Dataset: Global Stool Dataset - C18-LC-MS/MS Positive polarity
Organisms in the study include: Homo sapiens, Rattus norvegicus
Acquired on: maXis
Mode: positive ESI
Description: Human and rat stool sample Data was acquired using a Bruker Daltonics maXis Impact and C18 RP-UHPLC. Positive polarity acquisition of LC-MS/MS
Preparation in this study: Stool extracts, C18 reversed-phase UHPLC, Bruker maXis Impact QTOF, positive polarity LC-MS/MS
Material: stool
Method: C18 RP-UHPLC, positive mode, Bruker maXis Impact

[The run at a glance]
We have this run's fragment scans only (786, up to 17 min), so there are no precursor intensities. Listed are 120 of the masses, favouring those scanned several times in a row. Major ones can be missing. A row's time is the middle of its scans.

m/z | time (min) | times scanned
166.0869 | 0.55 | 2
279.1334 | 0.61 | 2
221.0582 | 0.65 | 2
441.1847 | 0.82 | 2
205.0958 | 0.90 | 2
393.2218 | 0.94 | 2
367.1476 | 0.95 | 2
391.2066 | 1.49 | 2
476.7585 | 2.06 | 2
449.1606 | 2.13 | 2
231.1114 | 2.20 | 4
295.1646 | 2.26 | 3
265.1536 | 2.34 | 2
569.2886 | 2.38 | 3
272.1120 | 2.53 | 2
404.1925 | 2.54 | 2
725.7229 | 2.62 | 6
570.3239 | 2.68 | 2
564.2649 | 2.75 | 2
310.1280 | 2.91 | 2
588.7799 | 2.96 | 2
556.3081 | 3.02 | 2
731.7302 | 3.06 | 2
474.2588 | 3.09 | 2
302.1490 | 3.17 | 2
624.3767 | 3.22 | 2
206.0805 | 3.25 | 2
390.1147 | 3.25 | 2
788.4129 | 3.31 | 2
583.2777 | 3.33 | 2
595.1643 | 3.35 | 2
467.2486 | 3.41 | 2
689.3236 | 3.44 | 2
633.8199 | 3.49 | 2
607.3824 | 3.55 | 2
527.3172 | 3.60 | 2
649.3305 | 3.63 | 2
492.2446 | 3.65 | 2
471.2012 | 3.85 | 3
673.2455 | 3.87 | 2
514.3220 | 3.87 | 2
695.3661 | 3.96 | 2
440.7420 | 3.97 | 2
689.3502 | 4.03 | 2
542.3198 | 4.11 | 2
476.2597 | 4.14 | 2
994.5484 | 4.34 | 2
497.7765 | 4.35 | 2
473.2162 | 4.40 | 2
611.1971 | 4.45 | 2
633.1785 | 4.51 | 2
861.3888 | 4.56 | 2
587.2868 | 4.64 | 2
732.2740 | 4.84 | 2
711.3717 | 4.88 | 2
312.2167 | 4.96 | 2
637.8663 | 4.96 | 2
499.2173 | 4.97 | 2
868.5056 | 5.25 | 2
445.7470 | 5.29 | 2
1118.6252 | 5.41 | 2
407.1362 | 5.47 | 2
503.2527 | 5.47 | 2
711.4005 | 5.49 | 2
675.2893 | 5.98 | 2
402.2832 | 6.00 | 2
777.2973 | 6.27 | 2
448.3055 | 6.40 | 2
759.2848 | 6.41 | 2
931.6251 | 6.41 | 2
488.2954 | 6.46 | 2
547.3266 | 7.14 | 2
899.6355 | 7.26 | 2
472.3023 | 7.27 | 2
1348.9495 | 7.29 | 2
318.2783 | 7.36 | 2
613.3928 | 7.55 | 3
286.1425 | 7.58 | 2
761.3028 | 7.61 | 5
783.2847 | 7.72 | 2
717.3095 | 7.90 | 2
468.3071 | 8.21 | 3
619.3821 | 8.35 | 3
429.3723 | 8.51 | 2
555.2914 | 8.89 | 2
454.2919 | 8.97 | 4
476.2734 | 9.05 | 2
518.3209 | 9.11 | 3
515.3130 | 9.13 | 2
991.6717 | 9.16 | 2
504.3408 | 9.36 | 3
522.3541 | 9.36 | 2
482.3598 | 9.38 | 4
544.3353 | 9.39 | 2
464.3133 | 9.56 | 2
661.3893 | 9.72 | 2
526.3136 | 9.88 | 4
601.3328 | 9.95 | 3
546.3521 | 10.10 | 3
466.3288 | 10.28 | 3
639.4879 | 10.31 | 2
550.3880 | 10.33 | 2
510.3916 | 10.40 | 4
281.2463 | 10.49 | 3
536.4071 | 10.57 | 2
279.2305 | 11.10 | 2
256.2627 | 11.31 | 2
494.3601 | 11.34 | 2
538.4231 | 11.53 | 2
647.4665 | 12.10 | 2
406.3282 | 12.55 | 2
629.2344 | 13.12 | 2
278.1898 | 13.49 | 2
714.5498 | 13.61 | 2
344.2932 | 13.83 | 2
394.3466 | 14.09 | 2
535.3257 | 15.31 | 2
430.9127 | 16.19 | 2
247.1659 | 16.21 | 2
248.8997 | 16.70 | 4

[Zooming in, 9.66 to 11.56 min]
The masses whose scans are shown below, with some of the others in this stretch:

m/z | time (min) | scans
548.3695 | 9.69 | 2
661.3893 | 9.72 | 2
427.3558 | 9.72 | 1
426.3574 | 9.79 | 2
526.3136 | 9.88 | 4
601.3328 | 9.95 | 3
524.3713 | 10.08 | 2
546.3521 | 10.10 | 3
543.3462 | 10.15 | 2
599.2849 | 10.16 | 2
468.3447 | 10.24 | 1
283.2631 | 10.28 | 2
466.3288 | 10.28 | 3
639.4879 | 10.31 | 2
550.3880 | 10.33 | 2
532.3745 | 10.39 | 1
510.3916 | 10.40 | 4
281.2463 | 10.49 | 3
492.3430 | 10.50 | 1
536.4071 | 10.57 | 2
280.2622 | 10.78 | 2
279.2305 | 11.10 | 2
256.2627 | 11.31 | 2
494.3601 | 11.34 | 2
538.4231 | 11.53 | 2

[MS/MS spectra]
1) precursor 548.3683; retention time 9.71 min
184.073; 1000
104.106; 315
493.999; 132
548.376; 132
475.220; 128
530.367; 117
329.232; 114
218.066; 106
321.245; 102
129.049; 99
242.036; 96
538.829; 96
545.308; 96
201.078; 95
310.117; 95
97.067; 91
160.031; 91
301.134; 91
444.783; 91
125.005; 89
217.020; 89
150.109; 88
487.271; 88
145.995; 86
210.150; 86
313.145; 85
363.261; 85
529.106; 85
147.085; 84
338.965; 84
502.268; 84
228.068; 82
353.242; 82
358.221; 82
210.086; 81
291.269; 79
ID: lysophosphatidylcholine; LPC 20:2; C28H54NO7P; [M+H]+. Double-bond position and branching are not determined.
Peaks: 104.106 C5H14NO+; 184.073 C5H15NO4P+; 291.269 C20H35O+; 353.242 C17H38O5P+

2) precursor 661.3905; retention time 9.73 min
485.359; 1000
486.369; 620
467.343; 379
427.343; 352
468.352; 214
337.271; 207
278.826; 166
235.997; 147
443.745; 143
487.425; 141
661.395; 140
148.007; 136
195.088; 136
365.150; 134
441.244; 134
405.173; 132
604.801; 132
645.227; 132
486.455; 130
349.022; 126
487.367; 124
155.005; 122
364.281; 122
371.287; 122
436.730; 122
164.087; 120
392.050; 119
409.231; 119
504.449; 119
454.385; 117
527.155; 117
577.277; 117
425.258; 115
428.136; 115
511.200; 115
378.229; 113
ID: Tentative composition C35H58NaO10+.

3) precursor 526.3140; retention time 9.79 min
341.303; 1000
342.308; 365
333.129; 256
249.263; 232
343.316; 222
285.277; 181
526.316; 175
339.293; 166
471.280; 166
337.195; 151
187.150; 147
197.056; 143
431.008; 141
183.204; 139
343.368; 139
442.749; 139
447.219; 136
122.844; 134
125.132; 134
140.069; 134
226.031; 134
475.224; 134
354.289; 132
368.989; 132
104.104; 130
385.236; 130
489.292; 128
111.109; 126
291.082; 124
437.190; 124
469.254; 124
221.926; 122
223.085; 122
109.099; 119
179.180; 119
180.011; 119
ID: Tentatively the lipid LPS 18:0 (C24H48NO9P, [M+H]+).

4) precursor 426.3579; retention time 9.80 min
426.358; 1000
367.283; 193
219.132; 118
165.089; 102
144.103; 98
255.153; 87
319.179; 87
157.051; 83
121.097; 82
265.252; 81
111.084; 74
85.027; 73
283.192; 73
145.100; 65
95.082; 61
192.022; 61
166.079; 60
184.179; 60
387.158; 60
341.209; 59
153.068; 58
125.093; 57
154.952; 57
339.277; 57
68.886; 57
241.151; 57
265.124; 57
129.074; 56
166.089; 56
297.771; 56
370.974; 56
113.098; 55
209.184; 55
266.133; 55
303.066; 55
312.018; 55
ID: Tentative composition C25H48NO4+.

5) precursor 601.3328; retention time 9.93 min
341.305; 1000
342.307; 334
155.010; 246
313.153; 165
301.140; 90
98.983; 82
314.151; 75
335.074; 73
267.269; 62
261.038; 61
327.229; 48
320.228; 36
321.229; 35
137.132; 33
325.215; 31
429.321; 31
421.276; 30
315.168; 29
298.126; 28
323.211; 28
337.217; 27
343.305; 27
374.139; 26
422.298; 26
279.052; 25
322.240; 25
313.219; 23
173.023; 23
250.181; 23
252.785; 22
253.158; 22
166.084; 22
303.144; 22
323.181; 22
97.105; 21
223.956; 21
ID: Likely the lipid LPI 18:0 (C27H53O12P, [M+H]+).
Peaks: 98.983 H4O4P+; 155.010 C3H8O5P+; 261.038 C13H9O6+; 267.269 C18H35O+; 301.140 C11H26O7P+; 335.074 C9H20O11P+; 341.305 C21H41O3+

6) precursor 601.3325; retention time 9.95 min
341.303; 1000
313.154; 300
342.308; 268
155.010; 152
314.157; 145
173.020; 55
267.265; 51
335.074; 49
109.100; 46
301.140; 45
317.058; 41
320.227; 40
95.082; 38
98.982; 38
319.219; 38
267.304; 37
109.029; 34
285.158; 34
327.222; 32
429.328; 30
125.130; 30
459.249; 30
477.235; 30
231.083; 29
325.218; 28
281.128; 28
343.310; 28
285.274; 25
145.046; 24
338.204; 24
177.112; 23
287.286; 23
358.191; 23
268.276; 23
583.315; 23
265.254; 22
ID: Likely the lipid LPI 18:0 (C27H53O12P, [M+H]+).
Peaks: 109.100 C8H13+; 155.010 C3H8O5P+; 173.020 C3H10O6P+; 301.140 C11H26O7P+; 313.154 C16H26O4P+; 335.074 C9H20O11P+; 341.303 C21H41O3+

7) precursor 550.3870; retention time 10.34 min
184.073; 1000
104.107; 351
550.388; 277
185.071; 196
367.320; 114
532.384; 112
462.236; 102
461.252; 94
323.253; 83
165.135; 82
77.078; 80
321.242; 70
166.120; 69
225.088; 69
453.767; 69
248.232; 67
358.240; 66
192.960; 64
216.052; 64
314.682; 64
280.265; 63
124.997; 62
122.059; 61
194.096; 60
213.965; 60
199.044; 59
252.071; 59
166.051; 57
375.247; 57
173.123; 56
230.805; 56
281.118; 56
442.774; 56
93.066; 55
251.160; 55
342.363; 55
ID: lysophosphatidylcholine; LPC 20:1; C28H56NO7P; [M+H]+.
Peaks: 104.107 C5H14NO+; 122.059 C7H8NO+; 184.073 C5H15NO4P+; 194.096 C14H12N+; 225.088 C8H18O5P+; 367.320 C23H43O3+; 550.388 C28H57NO7P+ (precursor)

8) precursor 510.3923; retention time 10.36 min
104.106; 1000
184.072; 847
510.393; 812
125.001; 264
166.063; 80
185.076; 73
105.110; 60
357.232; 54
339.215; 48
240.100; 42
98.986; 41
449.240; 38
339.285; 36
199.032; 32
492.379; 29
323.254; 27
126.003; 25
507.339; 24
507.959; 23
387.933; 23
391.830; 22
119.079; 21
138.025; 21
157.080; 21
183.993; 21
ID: Tentative: LPC O-18:0 (C26H56NO6P, [M+H]+). Belongs to ether lysophosphatidylcholine.
Peaks: 104.106 C5H14NO+; 184.072 C5H15NO4P+; 492.379 C26H55NO5P+; 510.393 C26H57NO6P+ (precursor)

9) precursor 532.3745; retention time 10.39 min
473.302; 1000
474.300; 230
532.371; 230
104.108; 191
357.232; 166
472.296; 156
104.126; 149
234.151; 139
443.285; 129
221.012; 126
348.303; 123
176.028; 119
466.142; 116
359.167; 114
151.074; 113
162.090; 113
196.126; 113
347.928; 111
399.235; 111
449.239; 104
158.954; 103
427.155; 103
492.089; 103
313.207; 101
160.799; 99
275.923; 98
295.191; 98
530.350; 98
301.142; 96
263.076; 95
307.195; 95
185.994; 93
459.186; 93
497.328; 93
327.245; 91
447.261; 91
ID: Elutes with scan 7, and together they fit one molecule, C28H56NO7P, as [M+H]+ there and [M+H-H2O]+ here. Going by this scan only: Tentative composition C26H56NNaO6P+. Another ion of the same compound would help confirm this.

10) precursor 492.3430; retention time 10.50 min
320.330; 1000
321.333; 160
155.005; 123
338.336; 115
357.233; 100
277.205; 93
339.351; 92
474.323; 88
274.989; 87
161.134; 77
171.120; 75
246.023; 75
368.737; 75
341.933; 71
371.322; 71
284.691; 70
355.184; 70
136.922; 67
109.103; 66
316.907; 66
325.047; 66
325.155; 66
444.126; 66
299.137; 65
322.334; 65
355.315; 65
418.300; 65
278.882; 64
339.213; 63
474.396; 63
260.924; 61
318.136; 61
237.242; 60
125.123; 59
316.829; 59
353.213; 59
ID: Tentatively the lipid LPE O-20:2 (C25H50NO6P, [M+H]+).
Peaks: 320.330 C22H42N+

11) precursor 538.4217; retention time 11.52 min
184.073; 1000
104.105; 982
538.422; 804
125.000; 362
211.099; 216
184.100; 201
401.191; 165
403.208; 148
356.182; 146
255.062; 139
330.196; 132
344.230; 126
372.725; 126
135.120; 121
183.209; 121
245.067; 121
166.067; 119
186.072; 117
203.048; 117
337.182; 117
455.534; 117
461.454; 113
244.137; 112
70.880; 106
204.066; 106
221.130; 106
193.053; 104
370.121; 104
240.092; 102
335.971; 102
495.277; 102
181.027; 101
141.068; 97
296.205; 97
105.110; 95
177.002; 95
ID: Ion C28H61NO6P+, likely [M+H]+ of C28H60NO6P; structure open.

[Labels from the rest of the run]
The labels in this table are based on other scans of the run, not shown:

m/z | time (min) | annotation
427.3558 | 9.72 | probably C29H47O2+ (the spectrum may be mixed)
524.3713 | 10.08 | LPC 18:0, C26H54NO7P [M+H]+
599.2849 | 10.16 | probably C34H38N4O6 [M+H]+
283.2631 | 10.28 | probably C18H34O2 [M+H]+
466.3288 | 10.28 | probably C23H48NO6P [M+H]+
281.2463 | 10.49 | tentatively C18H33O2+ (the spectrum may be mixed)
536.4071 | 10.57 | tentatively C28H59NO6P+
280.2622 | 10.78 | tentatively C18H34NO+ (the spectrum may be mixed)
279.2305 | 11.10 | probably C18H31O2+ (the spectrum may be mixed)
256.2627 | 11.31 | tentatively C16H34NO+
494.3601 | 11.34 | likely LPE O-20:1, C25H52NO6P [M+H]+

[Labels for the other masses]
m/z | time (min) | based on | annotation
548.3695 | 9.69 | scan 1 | LPC 20:2, C28H54NO7P [M+H]+
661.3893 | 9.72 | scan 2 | tentatively C35H58NaO10+
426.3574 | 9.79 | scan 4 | tentatively C25H48NO4+
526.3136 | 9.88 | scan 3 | tentatively LPS 18:0, C24H48NO9P [M+H]+
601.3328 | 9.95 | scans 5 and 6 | likely LPI 18:0, C27H53O12P [M+H]+
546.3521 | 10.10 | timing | probably [M+Na]+ of the molecule that gives 524.3713 (LPC 18:0)
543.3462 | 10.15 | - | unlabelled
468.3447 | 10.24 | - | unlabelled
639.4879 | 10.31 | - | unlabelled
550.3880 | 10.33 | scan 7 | LPC 20:1, C28H56NO7P [M+H]+
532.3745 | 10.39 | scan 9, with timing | tentatively C26H56NNaO6P+, though it may just be [M+H-H2O]+ of the molecule that gives 550.3880 (LPC 20:1)
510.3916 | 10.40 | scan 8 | tentatively LPC O-18:0 or an isomer, C26H56NO6P [M+H]+
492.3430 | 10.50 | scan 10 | tentatively LPE O-20:2, C25H50NO6P [M+H]+
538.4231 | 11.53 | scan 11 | probably C28H60NO6P [M+H]+

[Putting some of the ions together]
- At 10.08 min, 2 masses probably come from one molecule, LPC 18:0 (C26H54NO7P): 524.3713 [M+H]+ and 546.3521 [M+Na]+.